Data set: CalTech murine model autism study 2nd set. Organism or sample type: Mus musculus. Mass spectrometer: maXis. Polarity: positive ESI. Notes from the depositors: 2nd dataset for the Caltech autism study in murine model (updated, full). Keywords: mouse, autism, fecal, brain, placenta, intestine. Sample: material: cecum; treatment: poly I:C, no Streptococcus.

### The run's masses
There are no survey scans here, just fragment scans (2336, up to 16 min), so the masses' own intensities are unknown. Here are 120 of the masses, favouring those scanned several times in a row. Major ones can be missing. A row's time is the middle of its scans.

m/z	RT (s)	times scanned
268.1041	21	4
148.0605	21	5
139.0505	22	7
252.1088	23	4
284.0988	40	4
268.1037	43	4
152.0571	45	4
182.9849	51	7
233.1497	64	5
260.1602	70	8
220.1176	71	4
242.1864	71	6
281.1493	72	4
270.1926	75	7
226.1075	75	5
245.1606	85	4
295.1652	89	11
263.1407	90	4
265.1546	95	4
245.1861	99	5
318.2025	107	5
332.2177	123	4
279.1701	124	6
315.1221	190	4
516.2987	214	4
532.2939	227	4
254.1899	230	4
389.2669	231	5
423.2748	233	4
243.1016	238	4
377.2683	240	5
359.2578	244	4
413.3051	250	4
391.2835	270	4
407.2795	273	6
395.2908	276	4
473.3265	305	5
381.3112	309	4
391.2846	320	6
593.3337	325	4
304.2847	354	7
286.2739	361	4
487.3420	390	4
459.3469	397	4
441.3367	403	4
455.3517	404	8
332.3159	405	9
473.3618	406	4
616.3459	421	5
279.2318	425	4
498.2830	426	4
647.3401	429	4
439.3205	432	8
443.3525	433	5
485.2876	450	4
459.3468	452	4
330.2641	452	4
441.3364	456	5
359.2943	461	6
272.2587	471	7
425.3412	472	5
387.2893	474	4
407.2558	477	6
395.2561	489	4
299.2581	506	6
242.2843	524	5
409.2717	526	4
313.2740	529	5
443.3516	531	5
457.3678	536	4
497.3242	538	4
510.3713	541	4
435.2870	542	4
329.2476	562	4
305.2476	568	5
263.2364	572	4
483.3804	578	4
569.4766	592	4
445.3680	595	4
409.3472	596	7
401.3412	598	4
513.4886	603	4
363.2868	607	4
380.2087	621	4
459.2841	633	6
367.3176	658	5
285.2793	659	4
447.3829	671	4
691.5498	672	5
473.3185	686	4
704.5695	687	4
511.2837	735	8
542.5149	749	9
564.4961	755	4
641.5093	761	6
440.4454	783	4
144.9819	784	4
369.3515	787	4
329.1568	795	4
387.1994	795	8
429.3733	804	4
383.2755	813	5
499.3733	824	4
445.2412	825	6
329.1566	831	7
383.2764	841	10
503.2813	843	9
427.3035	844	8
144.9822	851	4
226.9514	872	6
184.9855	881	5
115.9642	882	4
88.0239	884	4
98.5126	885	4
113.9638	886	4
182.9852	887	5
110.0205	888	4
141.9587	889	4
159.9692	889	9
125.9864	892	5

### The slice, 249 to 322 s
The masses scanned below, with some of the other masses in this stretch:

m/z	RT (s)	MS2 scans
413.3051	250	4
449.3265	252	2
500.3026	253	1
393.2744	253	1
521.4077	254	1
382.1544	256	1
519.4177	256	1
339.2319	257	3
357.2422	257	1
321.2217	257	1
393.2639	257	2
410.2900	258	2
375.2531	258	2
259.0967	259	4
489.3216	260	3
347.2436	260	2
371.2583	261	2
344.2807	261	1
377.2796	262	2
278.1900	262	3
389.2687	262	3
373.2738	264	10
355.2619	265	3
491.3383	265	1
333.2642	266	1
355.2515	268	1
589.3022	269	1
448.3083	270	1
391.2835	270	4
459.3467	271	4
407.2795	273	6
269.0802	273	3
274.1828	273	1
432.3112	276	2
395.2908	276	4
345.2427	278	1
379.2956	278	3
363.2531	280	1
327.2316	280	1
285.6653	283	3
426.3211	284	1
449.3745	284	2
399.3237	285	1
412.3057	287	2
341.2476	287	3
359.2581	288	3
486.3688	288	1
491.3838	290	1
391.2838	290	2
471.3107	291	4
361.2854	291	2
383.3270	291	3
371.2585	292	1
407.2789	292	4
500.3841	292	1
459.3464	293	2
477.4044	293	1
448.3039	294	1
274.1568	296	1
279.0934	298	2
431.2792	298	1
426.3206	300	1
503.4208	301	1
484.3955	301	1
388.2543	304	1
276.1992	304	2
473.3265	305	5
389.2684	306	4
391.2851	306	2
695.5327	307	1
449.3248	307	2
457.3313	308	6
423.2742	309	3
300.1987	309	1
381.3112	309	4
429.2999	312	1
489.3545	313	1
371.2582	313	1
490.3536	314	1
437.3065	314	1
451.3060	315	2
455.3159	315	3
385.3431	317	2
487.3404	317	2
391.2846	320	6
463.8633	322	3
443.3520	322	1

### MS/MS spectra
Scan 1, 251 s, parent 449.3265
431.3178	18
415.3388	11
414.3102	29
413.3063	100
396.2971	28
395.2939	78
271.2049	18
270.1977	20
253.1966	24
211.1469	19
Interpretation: Composition C27H45O5+; not identified further. Estimated probability 0.99. Class: Steroids and steroid derivatives.
Assigned peaks: 270.1977 C19H26O+•; 271.2049 C19H27O+; 395.2939 C27H39O2+ loss of 3 H2O; 413.3063 C27H41O3+ loss of 2 H2O
Structure candidates for C27H46O6 [M+H-H2O]+, most likely first: 10% CC(CCCC(C)C1C(O)CC2C3C(O)CC4CC(O)CCC4(C)C3CC(O)C21C)C(=O)O; 90% something else

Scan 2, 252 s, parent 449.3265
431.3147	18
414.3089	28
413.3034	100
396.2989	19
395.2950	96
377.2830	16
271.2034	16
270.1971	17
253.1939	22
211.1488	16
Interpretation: Composition C27H45O5+; not identified further.

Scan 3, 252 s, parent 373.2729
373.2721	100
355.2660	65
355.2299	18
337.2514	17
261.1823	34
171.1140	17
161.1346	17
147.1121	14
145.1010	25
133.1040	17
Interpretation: Composition C24H37O3+; not identified further.

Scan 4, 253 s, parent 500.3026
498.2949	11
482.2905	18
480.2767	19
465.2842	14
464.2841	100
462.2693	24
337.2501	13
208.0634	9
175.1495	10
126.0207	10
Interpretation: Composition C26H46NO6S+; not identified further.

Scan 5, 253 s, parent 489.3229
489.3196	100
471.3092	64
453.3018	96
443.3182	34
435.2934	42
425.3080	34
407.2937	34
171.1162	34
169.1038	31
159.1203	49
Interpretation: Composition C29H45O6+; not identified further. A better scan would help confirm this.

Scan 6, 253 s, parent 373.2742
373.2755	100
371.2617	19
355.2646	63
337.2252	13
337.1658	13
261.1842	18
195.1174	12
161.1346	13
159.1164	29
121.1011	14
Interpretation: Best ion formula, uncertain: C24H37O3+.

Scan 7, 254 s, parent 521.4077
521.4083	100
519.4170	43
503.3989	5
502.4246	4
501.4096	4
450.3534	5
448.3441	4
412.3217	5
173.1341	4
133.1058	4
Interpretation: Neutral losses: H2O to 503.3989.

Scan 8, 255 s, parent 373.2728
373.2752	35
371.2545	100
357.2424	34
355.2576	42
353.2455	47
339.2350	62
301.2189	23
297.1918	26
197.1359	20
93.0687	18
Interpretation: Best ion formula, uncertain: C24H37O3+.

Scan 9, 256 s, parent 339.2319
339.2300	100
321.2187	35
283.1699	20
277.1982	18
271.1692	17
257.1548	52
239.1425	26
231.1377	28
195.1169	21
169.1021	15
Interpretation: Composition C23H31O2+; not identified further.

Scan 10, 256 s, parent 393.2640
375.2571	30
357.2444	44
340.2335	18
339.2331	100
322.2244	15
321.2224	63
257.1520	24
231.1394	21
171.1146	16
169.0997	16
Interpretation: Composition C23H37O5+; not identified further. A better scan would help confirm this.

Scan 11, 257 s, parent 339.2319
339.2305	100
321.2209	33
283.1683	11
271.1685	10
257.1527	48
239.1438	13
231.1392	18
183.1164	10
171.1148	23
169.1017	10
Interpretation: Best ion formula, uncertain: C23H31O2+. A better scan would help confirm this. Estimated probability 0.82.
Assigned peaks: 169.1017 C13H13+; 183.1164 C14H15+; 239.1438 C17H19O+; 257.1527 C17H21O2+ loss of C6H10; 271.1685 C18H23O2+ loss of C5H8; 283.1683 C19H23O2+ loss of C4H8; 321.2209 C23H29O+ loss of H2O; 339.2305 C23H31O2+ precursor

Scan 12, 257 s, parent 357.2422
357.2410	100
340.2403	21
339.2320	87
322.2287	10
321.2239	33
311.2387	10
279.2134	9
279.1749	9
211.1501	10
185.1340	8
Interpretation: Composition C23H33O3+; not identified further. Estimated probability 1.00.
Assigned peaks: 279.1749 C20H23O+; 339.2320 C23H31O2+ loss of H2O; 340.2403 C23H32O2+•; 357.2410 C23H33O3+ precursor
Structure candidates, most likely first: 7% Digitoxigenin, CC12CCC(O)CC1CCC1C2CCC2(C)C(C3=CC(=O)OC3)CCC12O as [M+H-H2O]+; 5% beta-Anhydroepidigitoxigenin, CC12CCC3C(CCC4CC(O)CCC43C)C1=CCC2C1=CC(=O)OC1 as [M+H]+; 88% something else

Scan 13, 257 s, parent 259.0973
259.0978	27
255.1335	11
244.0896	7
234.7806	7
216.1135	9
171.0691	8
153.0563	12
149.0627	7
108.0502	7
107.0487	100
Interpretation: Composition C15H15O4+; not identified further. A better scan would help confirm this. Estimated probability 0.95.
Assigned peaks: 107.0487 C7H7O+; 259.0978 C15H15O4+ precursor

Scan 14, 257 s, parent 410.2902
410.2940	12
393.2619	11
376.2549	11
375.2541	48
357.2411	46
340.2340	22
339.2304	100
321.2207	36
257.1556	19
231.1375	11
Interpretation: C23H40NO5+; most likely C23H36O5 as [M+NH4]+. No structure assigned.

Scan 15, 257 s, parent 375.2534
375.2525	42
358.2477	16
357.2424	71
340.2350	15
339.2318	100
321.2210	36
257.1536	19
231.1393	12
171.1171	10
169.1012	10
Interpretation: Appears at about the same time as scan 14, and together they fit one molecule, C23H36O5, as [M+NH4]+ there and [M+H-H2O]+ here. So this ion is probably C23H35O4+.
Assigned peaks: 169.1012 C13H13+; 171.1171 C13H15+; 257.1536 C17H21O2+; 321.2210 C23H29O+ loss of 3 H2O; 339.2318 C23H31O2+ loss of 2 H2O; 357.2424 C23H33O3+ loss of H2O; 375.2525 C23H35O4+ precursor

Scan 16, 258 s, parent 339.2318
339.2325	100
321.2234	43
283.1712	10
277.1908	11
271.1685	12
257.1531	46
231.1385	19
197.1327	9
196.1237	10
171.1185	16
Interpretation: Composition C23H31O2+; not identified further. Estimated probability 0.93.
Assigned peaks: 196.1237 C15H16+•; 197.1327 C15H17+; 231.1385 C15H19O2+; 257.1531 C17H21O2+ loss of C6H10; 271.1685 C18H23O2+ loss of C5H8; 339.2325 C23H31O2+ precursor

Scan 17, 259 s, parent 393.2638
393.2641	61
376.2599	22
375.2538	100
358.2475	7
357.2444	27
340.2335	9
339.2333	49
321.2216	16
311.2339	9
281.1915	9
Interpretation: Appears at about the same time as scan 14, and together they fit one molecule, C23H36O5, as [M+NH4]+ there and [M+H]+ here. So this ion is probably C23H37O5+.
Assigned peaks: 321.2216 C23H29O+; 339.2333 C23H31O2+ loss of 3 H2O; 375.2538 C23H35O4+ loss of H2O; 393.2641 C23H37O5+ precursor
Structure candidates for C23H36O5 [M+H]+, most likely first: 7% 20,22-dihydrodigoxigenin, CC12CCC(O)CC1CCC1C2CC(O)C2(C)C(C3COC(=O)C3)CCC12O; 6% CC(CC(=O)O)C1CCC2C3C(=O)CC4CC(O)CCC4(C)C3CC(O)C12C; 87% something else

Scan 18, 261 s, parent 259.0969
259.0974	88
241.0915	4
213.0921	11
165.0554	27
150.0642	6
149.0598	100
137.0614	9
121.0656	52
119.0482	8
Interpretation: O-Desmethylangolensin, CC(C(=O)c1ccc(O)cc1O)c1ccc(O)cc1; C15H14O4, [M+H]+. No standard was run. Estimated probability 0.96. Class: Stilbenes.
Assigned peaks: 119.0482 C8H7O+; 121.0656 C8H9O+; 149.0598 C9H9O2+; 165.0554 C9H9O3+ loss of C6H6O; 259.0974 C15H15O4+ precursor
Structure candidates for C15H14O4 [M+H]+, most likely first: 96% O-Desmethylangolensin, CC(C(=O)c1ccc(O)cc1O)c1ccc(O)cc1; 4% something else

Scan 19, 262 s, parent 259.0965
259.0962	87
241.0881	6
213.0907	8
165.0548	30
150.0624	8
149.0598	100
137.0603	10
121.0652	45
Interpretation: Composition C15H15O4+; not identified further. Estimated probability 1.00. Class: Stilbenes.
Assigned peaks: 121.0652 C8H9O+; 137.0603 C8H9O2+; 149.0598 C9H9O2+; 165.0548 C9H9O3+ loss of C6H6O; 213.0907 C14H13O2+ loss of CH2O2; 259.0962 C15H15O4+ precursor

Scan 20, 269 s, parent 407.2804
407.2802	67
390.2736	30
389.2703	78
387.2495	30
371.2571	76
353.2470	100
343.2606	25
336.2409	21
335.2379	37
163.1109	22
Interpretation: Composition C24H39O5+; not identified further. Estimated probability 0.99. Class: Steroids and steroid derivatives.
Assigned peaks: 163.1109 C11H15O+; 335.2379 C24H31O+; 353.2470 C24H33O2+ loss of 3 H2O; 371.2571 C24H35O3+ loss of 2 H2O; 389.2703 C24H37O4+ loss of H2O
Structure candidates, most likely first: 7% CC(CCC(=O)O)C1CCC2C3C(O)C(O)C4CC(O)CCC4(C)C3CC(O)C12C as [M+H-H2O]+; 5% CC(CCC(=O)O)C1CCC2C(CC=O)C(C3(C)CCC(O)CC3=O)CCC12C as [M+H]+; 88% something else

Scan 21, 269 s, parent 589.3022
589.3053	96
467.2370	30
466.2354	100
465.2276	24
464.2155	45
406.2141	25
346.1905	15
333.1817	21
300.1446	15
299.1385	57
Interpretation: C33H41N4O6+; most likely C33H40N4O6 as [M+H]+. No structure assigned. Estimated probability 0.83.
Assigned peaks: 299.1385 C17H19N2O3+; 333.1817 C18H25N2O4+; 346.1905 C22H24N3O+; 465.2276 C28H33O6+; 589.3053 C33H41N4O6+ precursor
Structure candidates for C33H40N4O6 [M+H]+, most likely first: 13% CC=C1C(=CC2=NC(=Cc3[nH]c(CC4NC(=O)C(CC)=C4C)c(C)c3CCC(=O)O)C(CCC(=O)O)=C2C)NC(=O)C1C (in silico); 87% something else

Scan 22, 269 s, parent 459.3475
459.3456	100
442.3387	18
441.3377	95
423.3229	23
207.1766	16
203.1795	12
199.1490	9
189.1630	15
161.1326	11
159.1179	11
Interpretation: Composition C29H47O4+; not identified further. Estimated probability 0.92.
Assigned peaks: 161.1326 C12H17+; 189.1630 C14H21+; 199.1490 C15H19+; 203.1795 C15H23+; 441.3377 C29H45O3+ loss of H2O; 459.3456 C29H47O4+ precursor

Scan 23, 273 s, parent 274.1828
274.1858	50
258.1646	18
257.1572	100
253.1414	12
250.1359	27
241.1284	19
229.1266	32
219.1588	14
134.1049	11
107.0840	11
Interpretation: Best ion formula, uncertain: C14H28NO2S+. Estimated probability 0.57.
Assigned peaks: 229.1266 C12H21O2S+ loss of C2H7N; 257.1572 C14H25O2S+ loss of NH3; 274.1858 C14H28NO2S+ precursor

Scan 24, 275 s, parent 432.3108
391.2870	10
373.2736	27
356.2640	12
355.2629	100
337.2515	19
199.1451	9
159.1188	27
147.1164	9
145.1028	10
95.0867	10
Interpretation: Composition C26H42NO4+; not identified further. Estimated probability 0.98.
Assigned peaks: 147.1164 C11H15+; 337.2515 C24H33O+; 355.2629 C24H35O2+ loss of C2H7NO2; 373.2736 C24H37O3+ loss of C2H5NO

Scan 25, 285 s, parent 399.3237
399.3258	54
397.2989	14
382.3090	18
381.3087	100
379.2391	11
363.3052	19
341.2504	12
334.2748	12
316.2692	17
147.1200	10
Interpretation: No confident match or formula.

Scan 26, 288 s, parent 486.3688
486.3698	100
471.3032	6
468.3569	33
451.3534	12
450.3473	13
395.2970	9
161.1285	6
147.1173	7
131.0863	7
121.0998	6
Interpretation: Best ion formula, uncertain: C29H48N3O3+.

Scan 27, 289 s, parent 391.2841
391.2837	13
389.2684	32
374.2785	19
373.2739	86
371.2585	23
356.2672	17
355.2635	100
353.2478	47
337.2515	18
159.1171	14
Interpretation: Composition C24H39O4+; not identified further. Estimated probability 1.00. Class: Steroids and steroid derivatives.
Assigned peaks: 159.1171 C12H15+; 337.2515 C24H33O+ loss of 3 H2O; 355.2635 C24H35O2+ loss of 2 H2O; 373.2739 C24H37O3+ loss of H2O; 391.2837 C24H39O4+ precursor

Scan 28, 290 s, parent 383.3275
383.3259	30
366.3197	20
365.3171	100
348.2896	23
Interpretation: C22H43N2O3+; most likely C22H42N2O3 as [M+H]+. No structure assigned. Estimated probability 0.97.
Assigned peaks: 348.2896 C22H38NO2+ loss of H2O + NH3; 365.3171 C22H41N2O2+ loss of H2O; 383.3259 C22H43N2O3+ precursor

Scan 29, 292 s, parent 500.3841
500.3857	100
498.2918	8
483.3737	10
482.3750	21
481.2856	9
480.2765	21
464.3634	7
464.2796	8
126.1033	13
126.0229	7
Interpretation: Neutral losses: H2O to 482.3750, 2 H2O to 464.3634.

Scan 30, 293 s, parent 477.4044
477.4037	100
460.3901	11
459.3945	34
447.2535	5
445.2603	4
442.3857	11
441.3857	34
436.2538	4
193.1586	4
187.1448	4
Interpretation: C29H53N2O3+; most likely C29H52N2O3 as [M+H]+. No structure assigned. Estimated probability 0.81.
Assigned peaks: 187.1448 C9H19N2O2+; 193.1586 C13H21O+; 441.3857 C29H49N2O+ loss of 2 H2O; 459.3945 C29H51N2O2+ loss of H2O; 477.4037 C29H53N2O3+ precursor

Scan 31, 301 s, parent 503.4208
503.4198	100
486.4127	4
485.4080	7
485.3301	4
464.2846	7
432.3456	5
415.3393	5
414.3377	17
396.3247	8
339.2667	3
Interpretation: Best ion formula, uncertain: C31H55N2O3+.

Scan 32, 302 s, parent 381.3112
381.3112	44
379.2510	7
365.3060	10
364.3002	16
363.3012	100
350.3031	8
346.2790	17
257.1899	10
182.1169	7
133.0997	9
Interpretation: Composition C22H41N2O3+; not identified further. Estimated probability 0.92.
Assigned peaks: 182.1169 C10H16NO2+; 363.3012 C22H39N2O2+ loss of H2O; 381.3112 C22H41N2O3+ precursor

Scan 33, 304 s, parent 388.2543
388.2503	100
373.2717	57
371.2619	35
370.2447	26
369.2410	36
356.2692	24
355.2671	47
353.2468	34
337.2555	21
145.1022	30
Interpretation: Neutral losses: H2O to 370.2447.

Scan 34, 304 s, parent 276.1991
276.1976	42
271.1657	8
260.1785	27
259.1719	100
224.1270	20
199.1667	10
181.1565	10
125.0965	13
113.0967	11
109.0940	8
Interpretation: Tentative formulas, best first: C14H30NO2S+, score 0.26. Neutral losses: NH3 to 259.1719. By mass alone: 113.0967 C7H13O+.

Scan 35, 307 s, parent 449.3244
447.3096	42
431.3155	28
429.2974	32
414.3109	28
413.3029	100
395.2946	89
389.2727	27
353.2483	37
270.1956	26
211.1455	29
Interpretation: Composition C27H45O5+; not identified further. A better scan would help confirm this.

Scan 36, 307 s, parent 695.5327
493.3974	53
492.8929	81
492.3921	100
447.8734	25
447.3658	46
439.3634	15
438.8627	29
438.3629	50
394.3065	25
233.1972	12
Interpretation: No annotation.

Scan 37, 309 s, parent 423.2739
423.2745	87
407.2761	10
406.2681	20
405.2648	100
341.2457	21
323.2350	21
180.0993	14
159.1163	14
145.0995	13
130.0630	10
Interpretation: Composition C24H39O6+; not identified further. Estimated probability 0.90.
Assigned peaks: 159.1163 C12H15+; 405.2648 C24H37O5+ loss of H2O; 423.2745 C24H39O6+ precursor

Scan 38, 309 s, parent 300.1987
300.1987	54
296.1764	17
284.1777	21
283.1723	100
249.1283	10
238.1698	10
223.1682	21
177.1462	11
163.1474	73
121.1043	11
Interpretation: Best ion formula, uncertain: C16H30NO2S+. Estimated probability 0.71.
Assigned peaks: 163.1474 C12H19+; 283.1723 C16H27O2S+ loss of NH3; 300.1987 C16H30NO2S+ precursor

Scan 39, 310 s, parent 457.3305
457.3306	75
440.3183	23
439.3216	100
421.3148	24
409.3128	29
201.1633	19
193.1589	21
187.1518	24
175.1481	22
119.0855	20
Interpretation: Composition C29H45O4+; not identified further. Estimated probability 0.99.
Assigned peaks: 119.0855 C9H11+; 175.1481 C13H19+; 193.1589 C13H21O+; 201.1633 C15H21+; 439.3216 C29H43O3+ loss of H2O; 457.3306 C29H45O4+ precursor

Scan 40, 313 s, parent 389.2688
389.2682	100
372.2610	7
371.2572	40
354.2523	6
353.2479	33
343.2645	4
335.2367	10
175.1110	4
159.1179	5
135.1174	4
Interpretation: Composition C24H37O4+; not identified further. Estimated probability 1.00. Class: Steroids and steroid derivatives.
Assigned peaks: 135.1174 C10H15+; 159.1179 C12H15+; 175.1110 C12H15O+; 335.2367 C24H31O+ loss of 3 H2O; 343.2645 C23H35O2+ loss of CH2O2; 353.2479 C24H33O2+ loss of 2 H2O; 371.2572 C24H35O3+ loss of H2O; 389.2682 C24H37O4+ precursor

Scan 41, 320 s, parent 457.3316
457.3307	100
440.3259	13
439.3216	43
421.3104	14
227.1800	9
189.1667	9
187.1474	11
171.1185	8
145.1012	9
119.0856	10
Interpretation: Composition C29H45O4+; not identified further. Estimated probability 0.98.
Assigned peaks: 119.0856 C9H11+; 145.1012 C11H13+; 187.1474 C14H19+; 227.1800 C17H23+; 421.3104 C29H41O2+ loss of 2 H2O; 439.3216 C29H43O3+ loss of H2O; 457.3307 C29H45O4+ precursor

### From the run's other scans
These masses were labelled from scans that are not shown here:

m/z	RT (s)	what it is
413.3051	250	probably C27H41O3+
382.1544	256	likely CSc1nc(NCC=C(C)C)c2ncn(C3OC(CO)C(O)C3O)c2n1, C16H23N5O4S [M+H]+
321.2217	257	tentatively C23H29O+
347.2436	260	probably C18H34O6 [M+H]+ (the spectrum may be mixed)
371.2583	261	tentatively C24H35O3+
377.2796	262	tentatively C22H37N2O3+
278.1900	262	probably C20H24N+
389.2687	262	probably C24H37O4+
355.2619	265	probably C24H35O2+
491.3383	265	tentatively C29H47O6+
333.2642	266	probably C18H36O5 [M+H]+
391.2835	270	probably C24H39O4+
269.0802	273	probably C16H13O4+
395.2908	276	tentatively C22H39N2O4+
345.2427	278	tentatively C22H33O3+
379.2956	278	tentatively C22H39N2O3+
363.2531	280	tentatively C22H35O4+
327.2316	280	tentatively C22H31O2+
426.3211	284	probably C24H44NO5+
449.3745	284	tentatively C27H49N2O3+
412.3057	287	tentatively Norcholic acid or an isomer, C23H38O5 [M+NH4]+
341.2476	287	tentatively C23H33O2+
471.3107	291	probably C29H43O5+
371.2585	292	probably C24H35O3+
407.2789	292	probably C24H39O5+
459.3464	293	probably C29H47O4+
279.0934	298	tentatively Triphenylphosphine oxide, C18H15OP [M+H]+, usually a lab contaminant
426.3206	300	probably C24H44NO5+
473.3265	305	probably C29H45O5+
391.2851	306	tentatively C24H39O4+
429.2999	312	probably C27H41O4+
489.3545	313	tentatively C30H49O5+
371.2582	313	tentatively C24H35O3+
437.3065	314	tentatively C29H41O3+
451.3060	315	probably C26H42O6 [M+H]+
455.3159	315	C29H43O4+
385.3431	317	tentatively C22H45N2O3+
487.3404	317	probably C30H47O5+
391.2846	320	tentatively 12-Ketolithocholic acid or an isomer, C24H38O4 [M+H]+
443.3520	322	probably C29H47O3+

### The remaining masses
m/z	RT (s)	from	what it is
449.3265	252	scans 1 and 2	C27H45O5+
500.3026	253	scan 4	probably C26H46NO6S+
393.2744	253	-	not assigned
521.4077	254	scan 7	not assigned
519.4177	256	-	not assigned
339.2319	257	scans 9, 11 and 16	probably C23H31O2+
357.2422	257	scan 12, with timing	probably [M+H-2H2O]+ of the molecule that gives 393.2639 (C23H36O5)
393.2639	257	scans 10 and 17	probably C23H36O5 [M+H]+
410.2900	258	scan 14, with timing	probably [M+NH4]+ of the molecule that gives 393.2639 (C23H36O5)
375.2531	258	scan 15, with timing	probably [M+H-H2O]+ of the molecule that gives 393.2639 (C23H36O5)
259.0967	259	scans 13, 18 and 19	O-Desmethylangolensin, C15H14O4 [M+H]+
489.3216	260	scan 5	probably C29H45O6+
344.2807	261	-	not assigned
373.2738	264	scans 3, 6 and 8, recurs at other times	probably C24H37O3+ (perhaps background, or a peak's tail)
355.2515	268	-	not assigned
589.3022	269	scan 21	probably C33H40N4O6 [M+H]+
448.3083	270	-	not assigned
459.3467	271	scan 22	C29H47O4+
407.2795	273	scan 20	C24H39O5+
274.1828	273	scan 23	tentatively C14H28NO2S+
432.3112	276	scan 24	C26H42NO4+
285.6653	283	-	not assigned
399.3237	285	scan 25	not assigned
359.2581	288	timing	probably [M+H-2H2O]+ of the molecule that gives 412.3057 (tentatively Norcholic acid or an isomer)
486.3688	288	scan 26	tentatively C29H48N3O3+
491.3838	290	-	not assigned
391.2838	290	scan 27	C24H39O4+
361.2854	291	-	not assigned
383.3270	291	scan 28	probably C22H42N2O3 [M+H]+
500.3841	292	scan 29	not assigned
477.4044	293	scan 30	probably C29H52N2O3 [M+H]+
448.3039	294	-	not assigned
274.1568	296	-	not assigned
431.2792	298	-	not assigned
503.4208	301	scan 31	tentatively C31H55N2O3+
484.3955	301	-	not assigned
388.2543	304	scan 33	not assigned
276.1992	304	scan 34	not assigned
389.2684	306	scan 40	C24H37O4+
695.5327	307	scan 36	not assigned
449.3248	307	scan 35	probably C27H45O5+
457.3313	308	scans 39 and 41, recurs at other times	C29H45O4+ (perhaps background, or a peak's tail)
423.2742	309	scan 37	C24H39O6+
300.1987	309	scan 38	tentatively C16H30NO2S+
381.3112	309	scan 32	C22H41N2O3+
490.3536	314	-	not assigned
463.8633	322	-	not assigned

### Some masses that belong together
- At 257 s, 4 masses probably come from one molecule, C23H36O5: 393.2639 [M+H]+, 410.2900 [M+NH4]+, 375.2531 [M+H-H2O]+ and 357.2422 [M+H-2H2O]+.
- At 287 s, 2 masses probably come from one molecule, tentatively Norcholic acid or an isomer (C23H38O5): 412.3057 [M+NH4]+ and 359.2581 [M+H-2H2O]+.